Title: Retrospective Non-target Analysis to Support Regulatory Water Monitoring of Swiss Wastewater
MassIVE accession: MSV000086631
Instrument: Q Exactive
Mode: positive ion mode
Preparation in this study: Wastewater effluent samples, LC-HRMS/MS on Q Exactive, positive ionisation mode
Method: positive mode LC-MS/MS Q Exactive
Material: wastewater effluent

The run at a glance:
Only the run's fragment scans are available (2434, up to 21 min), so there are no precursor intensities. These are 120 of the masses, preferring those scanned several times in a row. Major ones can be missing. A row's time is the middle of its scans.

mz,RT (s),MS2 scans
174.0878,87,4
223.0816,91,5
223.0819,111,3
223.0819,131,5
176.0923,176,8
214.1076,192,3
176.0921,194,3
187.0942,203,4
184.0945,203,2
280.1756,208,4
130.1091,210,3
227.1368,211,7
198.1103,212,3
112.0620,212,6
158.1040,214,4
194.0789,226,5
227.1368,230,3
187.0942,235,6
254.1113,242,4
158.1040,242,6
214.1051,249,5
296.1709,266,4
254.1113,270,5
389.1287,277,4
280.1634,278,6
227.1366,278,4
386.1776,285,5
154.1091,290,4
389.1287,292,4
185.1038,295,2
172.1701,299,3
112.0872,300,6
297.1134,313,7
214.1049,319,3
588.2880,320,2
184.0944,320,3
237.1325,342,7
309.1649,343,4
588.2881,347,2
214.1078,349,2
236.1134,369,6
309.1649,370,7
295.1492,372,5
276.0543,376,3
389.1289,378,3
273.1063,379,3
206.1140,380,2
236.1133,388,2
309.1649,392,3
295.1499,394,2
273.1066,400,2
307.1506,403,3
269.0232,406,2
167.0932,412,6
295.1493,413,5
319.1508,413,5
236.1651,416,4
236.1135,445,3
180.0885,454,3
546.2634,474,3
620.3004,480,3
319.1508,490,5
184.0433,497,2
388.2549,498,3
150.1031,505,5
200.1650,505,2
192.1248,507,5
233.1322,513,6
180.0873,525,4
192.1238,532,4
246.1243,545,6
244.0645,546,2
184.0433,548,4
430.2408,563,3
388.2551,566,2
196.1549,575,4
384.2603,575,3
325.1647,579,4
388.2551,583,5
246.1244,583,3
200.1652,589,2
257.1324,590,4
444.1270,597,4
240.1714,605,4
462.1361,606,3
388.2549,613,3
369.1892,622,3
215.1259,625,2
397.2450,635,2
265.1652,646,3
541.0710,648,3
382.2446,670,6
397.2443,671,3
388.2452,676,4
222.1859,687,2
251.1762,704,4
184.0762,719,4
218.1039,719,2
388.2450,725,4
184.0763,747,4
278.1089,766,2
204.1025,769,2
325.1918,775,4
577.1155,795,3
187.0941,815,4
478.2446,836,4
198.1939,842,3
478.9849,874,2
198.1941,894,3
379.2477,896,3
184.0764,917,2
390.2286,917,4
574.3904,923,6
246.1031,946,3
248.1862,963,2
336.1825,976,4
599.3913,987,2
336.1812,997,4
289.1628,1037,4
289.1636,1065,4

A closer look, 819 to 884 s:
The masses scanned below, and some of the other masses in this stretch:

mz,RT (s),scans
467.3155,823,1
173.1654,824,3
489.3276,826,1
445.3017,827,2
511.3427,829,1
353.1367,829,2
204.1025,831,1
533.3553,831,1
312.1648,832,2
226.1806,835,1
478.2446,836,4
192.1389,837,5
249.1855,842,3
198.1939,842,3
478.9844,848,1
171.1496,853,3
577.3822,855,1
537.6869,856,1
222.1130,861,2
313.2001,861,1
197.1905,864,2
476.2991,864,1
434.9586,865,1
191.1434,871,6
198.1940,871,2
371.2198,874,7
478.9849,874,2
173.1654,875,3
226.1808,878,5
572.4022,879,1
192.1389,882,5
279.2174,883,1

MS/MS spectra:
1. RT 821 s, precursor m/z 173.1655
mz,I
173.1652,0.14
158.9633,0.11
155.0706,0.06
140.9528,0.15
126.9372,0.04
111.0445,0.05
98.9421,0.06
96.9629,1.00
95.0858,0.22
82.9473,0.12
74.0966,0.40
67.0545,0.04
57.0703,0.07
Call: C9H21N2O+; most likely C9H20N2O as [M+H]+. No structure assigned.

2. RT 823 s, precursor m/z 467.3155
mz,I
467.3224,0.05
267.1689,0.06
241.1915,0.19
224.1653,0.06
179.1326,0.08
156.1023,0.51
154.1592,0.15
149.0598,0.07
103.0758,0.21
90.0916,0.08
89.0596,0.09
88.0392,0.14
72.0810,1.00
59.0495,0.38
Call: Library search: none. No confident formula. Fragments with one fitting formula: 156.1023 C8H14NO2+, 154.1592 C10H20N+, 103.0758 C5H11O2+, 90.0916 C4H12NO+, 89.0596 C4H9O2+, 88.0392 C3H6NO2+, 72.0810 C4H10N+, 59.0495 C3H7O+.

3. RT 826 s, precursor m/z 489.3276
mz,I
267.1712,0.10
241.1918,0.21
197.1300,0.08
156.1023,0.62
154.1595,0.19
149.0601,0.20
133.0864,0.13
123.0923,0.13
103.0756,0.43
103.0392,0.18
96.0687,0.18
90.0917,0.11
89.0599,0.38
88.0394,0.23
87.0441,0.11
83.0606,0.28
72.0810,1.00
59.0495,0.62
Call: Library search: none. No confident formula. Fragments with one fitting formula: 156.1023 C8H14NO2+, 154.1595 C10H20N+, 133.0864 C6H13O3+, 123.0923 C7H11N2+, 103.0756 C5H11O2+, 103.0392 C4H7O3+, 90.0917 C4H12NO+, 89.0599 C4H9O2+, 88.0394 C3H6NO2+, 87.0441 C4H7O2+, 83.0606 C4H7N2+, 72.0810 C4H10N+, 59.0495 C3H7O+. Often a marker: 89.0599 (polyethylene glycol unit); isomers are possible.

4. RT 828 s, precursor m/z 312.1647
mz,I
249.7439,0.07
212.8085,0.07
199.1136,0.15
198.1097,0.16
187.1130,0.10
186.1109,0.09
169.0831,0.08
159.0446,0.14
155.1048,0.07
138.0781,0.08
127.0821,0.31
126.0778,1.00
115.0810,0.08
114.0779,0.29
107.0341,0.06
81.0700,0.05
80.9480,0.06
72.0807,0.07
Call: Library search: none. No confident formula. Fragments with one fitting formula: 107.0341 C3H7O4+, 81.0700 C6H9+, 72.0807 C4H10N+.

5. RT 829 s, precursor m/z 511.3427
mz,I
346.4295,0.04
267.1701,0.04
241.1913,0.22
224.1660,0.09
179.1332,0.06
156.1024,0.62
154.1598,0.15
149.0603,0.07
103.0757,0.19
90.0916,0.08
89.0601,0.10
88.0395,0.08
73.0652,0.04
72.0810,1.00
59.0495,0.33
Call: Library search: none. No confident formula. Fragments with one fitting formula: 156.1024 C8H14NO2+, 154.1598 C10H20N+, 103.0757 C5H11O2+, 90.0916 C4H12NO+, 89.0601 C4H9O2+, 88.0395 C3H6NO2+, 72.0810 C4H10N+, 59.0495 C3H7O+.

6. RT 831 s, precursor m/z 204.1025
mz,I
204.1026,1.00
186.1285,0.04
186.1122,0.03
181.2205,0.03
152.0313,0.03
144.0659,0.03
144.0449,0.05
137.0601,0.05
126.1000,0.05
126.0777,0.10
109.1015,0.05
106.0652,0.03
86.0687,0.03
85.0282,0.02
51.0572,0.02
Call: Ion formula probably C12H14NO2+. This scan alone may not settle the call.

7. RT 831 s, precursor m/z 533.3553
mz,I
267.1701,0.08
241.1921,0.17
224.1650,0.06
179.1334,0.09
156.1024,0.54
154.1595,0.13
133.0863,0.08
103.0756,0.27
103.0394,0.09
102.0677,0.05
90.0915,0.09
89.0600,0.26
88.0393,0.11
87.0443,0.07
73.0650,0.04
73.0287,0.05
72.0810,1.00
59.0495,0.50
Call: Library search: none. No confident formula. Fragments with one fitting formula: 156.1024 C8H14NO2+, 154.1595 C10H20N+, 133.0863 C6H13O3+, 103.0756 C5H11O2+, 103.0394 C4H7O3+, 90.0915 C4H12NO+, 89.0600 C4H9O2+, 88.0393 C3H6NO2+, 87.0443 C4H7O2+, 73.0287 C3H5O2+, 72.0810 C4H10N+, 59.0495 C3H7O+. Often a marker: 89.0600 (polyethylene glycol unit); isomers are possible.

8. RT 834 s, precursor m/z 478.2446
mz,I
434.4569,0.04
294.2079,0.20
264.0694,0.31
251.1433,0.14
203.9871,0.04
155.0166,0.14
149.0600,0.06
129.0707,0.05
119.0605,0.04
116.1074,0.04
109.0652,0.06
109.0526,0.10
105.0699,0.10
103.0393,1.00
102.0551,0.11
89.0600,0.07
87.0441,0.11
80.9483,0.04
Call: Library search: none. No confident formula. Fragments with one fitting formula: 109.0652 C7H9O+, 105.0699 C8H9+, 103.0393 C4H7O3+, 102.0551 C4H8NO2+, 89.0600 C4H9O2+, 87.0441 C4H7O2+.

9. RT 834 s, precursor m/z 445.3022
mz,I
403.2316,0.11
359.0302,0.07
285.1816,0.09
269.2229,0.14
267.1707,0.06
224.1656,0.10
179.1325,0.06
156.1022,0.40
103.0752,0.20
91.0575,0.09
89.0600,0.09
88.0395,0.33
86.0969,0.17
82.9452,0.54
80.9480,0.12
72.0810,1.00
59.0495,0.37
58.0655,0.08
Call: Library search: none. No confident formula. Fragments with one fitting formula: 156.1022 C8H14NO2+, 103.0752 C5H11O2+, 89.0600 C4H9O2+, 88.0395 C3H6NO2+, 86.0969 C5H12N+, 72.0810 C4H10N+, 59.0495 C3H7O+, 58.0655 C3H8N+. Often a marker: 86.0969 (leucine or isoleucine immonium); isomers are possible.

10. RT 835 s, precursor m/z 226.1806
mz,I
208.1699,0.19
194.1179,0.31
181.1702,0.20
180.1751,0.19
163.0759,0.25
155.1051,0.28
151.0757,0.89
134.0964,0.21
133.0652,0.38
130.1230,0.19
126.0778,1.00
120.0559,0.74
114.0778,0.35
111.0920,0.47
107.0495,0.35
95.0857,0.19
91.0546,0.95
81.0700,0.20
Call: Composition C13H24NO2+; not identified further. This scan alone may not settle the call.

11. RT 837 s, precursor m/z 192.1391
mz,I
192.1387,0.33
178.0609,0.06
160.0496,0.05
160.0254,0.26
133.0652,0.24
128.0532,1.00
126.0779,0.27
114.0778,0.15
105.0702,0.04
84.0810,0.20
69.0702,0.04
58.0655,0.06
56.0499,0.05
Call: Ion formula probably C12H18NO+. Some main peaks are unassigned, so the spectrum may be mixed.

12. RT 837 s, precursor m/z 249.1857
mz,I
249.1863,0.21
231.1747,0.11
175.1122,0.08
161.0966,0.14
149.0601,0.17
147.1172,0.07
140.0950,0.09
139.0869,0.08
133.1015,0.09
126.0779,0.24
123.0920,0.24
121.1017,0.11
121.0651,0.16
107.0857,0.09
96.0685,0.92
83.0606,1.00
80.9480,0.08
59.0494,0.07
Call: Composition C16H25O2+; not identified further. This scan alone may not settle the call.

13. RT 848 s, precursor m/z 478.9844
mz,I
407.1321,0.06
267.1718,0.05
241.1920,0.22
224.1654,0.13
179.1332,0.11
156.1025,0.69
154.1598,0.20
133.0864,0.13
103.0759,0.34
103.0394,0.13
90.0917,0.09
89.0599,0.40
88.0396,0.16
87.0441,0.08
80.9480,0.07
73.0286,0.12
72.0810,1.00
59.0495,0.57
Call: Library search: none. No confident formula. Fragments with one fitting formula: 156.1025 C8H14NO2+, 154.1598 C10H20N+, 133.0864 C6H13O3+, 103.0759 C5H11O2+, 103.0394 C4H7O3+, 90.0917 C4H12NO+, 89.0599 C4H9O2+, 88.0396 C3H6NO2+, 87.0441 C4H7O2+, 73.0286 C3H5O2+, 72.0810 C4H10N+, 59.0495 C3H7O+. Often a marker: 89.0599 (polyethylene glycol unit); isomers are possible.

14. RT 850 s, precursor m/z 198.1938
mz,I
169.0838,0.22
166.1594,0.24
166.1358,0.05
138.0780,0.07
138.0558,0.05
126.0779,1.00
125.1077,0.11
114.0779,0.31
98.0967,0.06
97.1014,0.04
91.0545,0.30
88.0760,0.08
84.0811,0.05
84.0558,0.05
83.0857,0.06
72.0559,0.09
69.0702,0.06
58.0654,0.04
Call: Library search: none. No confident formula.

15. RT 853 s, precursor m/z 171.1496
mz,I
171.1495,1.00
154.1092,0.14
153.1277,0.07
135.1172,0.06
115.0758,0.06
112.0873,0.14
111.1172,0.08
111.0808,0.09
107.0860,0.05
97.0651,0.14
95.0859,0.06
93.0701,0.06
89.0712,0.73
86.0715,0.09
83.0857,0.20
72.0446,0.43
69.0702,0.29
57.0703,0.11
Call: Tentatively 3-Cyclohexyl-1,1-dimethylurea, CN(C)C(=O)NC1CCCCC1 (C9H18N2O, [M+H]+). Estimated probability 0.57.
Assigned peaks: 57.0703 = C4H9+; 69.0702 = C5H9+; 72.0446 = C3H6NO+ (loss of C6H13N); 83.0857 = C6H11+ (loss of C3H8N2O); 89.0712 = C3H9N2O+ (loss of C6H10); 93.0701 = C7H9+; 95.0859 = C7H11+ (loss of C2H8N2O); 97.0651 = C6H9O+ (loss of C3H10N2); 107.0860 = C8H11+; 111.0808 = C7H11O+ (loss of C2H8N2); 111.1172 = C8H15+ (loss of CH4N2O); 171.1495 = C9H19N2O+ (precursor)
Structure candidates for C9H18N2O [M+H]+, most likely first: 3-Cyclohexyl-1,1-dimethylurea, CN(C)C(=O)NC1CCCCC1: 57%; something else: 43%

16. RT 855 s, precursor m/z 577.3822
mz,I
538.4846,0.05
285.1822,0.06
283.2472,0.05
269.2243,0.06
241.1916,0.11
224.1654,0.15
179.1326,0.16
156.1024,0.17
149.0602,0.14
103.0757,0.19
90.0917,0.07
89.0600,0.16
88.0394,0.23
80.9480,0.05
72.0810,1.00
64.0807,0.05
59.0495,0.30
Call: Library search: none. No confident formula. Fragments with one fitting formula: 156.1024 C8H14NO2+, 103.0757 C5H11O2+, 90.0917 C4H12NO+, 89.0600 C4H9O2+, 88.0394 C3H6NO2+, 72.0810 C4H10N+, 59.0495 C3H7O+. Often a marker: 89.0600 (polyethylene glycol unit); isomers are possible.

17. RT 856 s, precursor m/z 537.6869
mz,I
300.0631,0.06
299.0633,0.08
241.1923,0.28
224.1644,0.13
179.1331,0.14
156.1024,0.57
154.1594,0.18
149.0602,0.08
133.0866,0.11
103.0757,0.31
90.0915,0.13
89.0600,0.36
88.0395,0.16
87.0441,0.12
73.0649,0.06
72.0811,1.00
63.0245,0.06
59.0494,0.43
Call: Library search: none. No confident formula. Fragments with one fitting formula: 156.1024 C8H14NO2+, 154.1594 C10H20N+, 133.0866 C6H13O3+, 103.0757 C5H11O2+, 90.0915 C4H12NO+, 89.0600 C4H9O2+, 88.0395 C3H6NO2+, 87.0441 C4H7O2+, 73.0649 C4H9O+, 72.0811 C4H10N+, 59.0494 C3H7O+. Often a marker: 89.0600 (polyethylene glycol unit); isomers are possible.

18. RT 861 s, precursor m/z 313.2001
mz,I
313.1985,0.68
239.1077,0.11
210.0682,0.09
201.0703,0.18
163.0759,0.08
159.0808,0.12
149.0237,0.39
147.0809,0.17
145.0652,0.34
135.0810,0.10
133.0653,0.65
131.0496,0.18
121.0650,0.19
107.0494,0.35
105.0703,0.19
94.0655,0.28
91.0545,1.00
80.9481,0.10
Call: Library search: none. No confident formula. Fragments with one fitting formula: 135.0810 C9H11O+, 121.0650 C8H9O+, 107.0494 C7H7O+, 105.0703 C8H9+, 94.0655 C6H8N+, 91.0545 C7H7+. Often a marker: 91.0545 (benzyl or tropylium); isomers are possible.

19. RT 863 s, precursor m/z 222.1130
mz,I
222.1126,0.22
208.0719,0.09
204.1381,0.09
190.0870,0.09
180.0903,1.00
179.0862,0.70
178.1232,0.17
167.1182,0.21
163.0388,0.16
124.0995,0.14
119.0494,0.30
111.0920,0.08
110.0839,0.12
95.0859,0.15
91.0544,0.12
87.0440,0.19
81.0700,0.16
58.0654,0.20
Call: Ion formula probably C12H16NO3+.

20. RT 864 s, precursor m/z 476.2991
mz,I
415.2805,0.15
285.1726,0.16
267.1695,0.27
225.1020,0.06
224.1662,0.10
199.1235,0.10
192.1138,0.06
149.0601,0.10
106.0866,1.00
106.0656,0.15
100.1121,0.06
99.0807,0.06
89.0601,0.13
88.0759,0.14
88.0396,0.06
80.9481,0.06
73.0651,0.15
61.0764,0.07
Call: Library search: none. No confident formula. Fragments with one fitting formula: 106.0866 C4H12NO2+, 106.0656 C7H8N+, 100.1121 C6H14N+, 99.0807 C6H11O+, 89.0601 C4H9O2+, 88.0759 C4H10NO+, 88.0396 C3H6NO2+, 73.0651 C4H9O+, 61.0764 C2H9N2+.

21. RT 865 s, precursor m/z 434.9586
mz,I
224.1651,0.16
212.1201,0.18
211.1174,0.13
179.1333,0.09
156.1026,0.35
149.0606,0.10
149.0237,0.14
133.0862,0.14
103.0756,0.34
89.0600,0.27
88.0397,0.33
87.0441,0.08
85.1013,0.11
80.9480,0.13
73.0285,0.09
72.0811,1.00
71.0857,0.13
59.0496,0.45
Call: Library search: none. No confident formula. Fragments with one fitting formula: 156.1026 C8H14NO2+, 133.0862 C6H13O3+, 103.0756 C5H11O2+, 89.0600 C4H9O2+, 88.0397 C3H6NO2+, 87.0441 C4H7O2+, 85.1013 C6H13+, 73.0285 C3H5O2+, 72.0811 C4H10N+, 71.0857 C5H11+, 59.0496 C3H7O+. Often a marker: 89.0600 (polyethylene glycol unit); isomers are possible.

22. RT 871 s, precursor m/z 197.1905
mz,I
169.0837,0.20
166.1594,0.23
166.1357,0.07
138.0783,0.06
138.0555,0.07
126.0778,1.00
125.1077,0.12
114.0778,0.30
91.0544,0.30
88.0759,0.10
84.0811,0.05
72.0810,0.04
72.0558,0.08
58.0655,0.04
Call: Ion formula probably C13H25O+. The call may need more than this one scan. Some main peaks are unassigned, so the spectrum may be mixed.

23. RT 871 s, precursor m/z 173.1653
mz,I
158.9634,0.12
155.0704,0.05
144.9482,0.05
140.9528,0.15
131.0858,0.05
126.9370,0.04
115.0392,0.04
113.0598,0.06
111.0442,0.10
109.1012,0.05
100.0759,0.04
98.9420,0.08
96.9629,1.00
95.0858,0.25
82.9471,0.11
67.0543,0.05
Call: C9H21N2O+; most likely C9H20N2O as [M+H]+. No structure assigned. Some main peaks are unassigned, so the spectrum may be mixed.

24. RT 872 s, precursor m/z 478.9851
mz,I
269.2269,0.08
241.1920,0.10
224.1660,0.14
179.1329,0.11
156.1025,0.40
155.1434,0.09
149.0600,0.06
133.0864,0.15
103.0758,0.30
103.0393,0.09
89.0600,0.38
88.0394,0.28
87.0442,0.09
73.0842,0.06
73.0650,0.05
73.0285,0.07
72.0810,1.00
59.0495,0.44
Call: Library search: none. No confident formula. Fragments with one fitting formula: 156.1025 C8H14NO2+, 155.1434 C10H19O+, 133.0864 C6H13O3+, 103.0758 C5H11O2+, 103.0393 C4H7O3+, 89.0600 C4H9O2+, 88.0394 C3H6NO2+, 87.0442 C4H7O2+, 73.0650 C4H9O+, 73.0285 C3H5O2+, 72.0810 C4H10N+, 59.0495 C3H7O+. Often a marker: 89.0600 (polyethylene glycol unit); isomers are possible.

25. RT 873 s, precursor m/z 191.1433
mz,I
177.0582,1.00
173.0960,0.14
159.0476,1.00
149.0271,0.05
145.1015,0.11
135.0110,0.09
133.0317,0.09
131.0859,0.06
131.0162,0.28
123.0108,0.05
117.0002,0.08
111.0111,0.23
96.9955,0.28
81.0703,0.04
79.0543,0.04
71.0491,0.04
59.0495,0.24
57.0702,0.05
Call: Ion formula probably C13H19O+. Some main peaks are unassigned, so the spectrum may be mixed.

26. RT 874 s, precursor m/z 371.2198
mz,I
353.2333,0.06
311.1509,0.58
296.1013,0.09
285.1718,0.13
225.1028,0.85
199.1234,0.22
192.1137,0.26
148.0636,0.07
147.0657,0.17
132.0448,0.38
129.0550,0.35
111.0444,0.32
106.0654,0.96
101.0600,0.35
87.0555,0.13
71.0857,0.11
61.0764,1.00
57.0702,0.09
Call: C19H27N6O2+; most likely C19H26N6O2 as [M+H]+. No structure assigned. This scan alone may not settle the call. Estimated probability 0.73.
Assigned peaks: 57.0702 = C4H9+; 61.0764 = C2H9N2+; 71.0857 = C5H11+; 87.0555 = C3H7N2O+; 101.0600 = C5H9O2+; 106.0654 = C7H8N+; 111.0444 = C6H7O2+; 132.0448 = C8H6NO+; 192.1137 = C10H14N3O+; 199.1234 = C13H15N2+; 225.1028 = C14H13N2O+; 285.1718 = C16H21N4O+ (loss of C3H6N2O); 311.1509 = C17H19N4O2+ (loss of C2H8N2)
Structure candidates for C19H26N6O2 [M+H]+, most likely first: CN(C)NC(=O)Nc1ccc(Cc2ccc(NC(=O)NN(C)C)cc2)cc1: 38%; something else: 62%

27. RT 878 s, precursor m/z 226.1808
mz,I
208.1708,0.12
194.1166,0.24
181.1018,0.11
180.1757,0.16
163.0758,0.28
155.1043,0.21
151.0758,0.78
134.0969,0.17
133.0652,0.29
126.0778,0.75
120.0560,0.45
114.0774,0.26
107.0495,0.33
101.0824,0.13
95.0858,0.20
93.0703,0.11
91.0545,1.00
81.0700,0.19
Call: Composition C13H24NO2+; not identified further. This scan alone may not settle the call.

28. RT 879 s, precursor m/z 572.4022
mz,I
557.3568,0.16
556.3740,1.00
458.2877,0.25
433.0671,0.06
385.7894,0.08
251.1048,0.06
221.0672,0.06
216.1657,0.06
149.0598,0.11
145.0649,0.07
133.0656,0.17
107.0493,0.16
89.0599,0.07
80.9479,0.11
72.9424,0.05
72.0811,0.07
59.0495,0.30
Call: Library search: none. No confident formula. Fragments with one fitting formula: 145.0649 C10H9O+, 107.0493 C7H7O+, 89.0599 C4H9O2+, 72.0811 C4H10N+, 59.0495 C3H7O+.

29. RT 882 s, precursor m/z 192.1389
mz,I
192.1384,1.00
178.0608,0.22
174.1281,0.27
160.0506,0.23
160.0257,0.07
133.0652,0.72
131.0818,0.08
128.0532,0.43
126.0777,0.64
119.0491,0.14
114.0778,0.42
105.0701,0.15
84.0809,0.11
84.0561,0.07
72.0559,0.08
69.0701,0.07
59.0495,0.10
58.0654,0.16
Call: Ion formula probably C12H18NO+.

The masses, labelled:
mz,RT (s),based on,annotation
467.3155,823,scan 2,unlabelled
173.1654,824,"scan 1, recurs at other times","probably C9H20N2O [M+H]+ (perhaps background, or a peak's tail)"
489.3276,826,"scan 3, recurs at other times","unlabelled (perhaps background, or a peak's tail)"
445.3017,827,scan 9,unlabelled
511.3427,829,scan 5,unlabelled
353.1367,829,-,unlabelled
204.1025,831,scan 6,tentatively C12H14NO2+
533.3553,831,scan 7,unlabelled
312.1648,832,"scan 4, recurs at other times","unlabelled (perhaps background, or a peak's tail)"
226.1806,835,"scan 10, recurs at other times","probably C13H24NO2+ (perhaps background, or a peak's tail)"
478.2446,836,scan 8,unlabelled
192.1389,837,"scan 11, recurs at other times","tentatively C12H18NO+ (the spectrum may be mixed) (perhaps background, or a peak's tail)"
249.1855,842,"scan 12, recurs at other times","probably C16H25O2+ (perhaps background, or a peak's tail)"
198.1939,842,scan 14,unlabelled
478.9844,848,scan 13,unlabelled
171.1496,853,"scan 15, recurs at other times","tentatively 3-Cyclohexyl-1,1-dimethylurea, C9H18N2O [M+H]+ (perhaps background, or a peak's tail)"
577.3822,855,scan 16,unlabelled
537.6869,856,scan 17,unlabelled
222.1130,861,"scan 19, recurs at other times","tentatively C12H16NO3+ (perhaps background, or a peak's tail)"
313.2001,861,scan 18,unlabelled
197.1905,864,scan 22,tentatively C13H25O+ (the spectrum may be mixed)
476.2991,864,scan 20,unlabelled
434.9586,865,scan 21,unlabelled
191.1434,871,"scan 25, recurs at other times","tentatively C13H19O+ (the spectrum may be mixed) (perhaps background, or a peak's tail)"
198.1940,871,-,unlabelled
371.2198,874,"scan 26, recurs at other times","probably C19H26N6O2 [M+H]+ (perhaps background, or a peak's tail)"
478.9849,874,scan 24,unlabelled
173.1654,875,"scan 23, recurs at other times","probably C9H20N2O [M+H]+ (the spectrum may be mixed) (perhaps background, or a peak's tail)"
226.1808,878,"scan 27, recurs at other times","probably C13H24NO2+ (perhaps background, or a peak's tail)"
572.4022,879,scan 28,unlabelled
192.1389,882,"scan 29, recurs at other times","tentatively C12H18NO+ (perhaps background, or a peak's tail)"
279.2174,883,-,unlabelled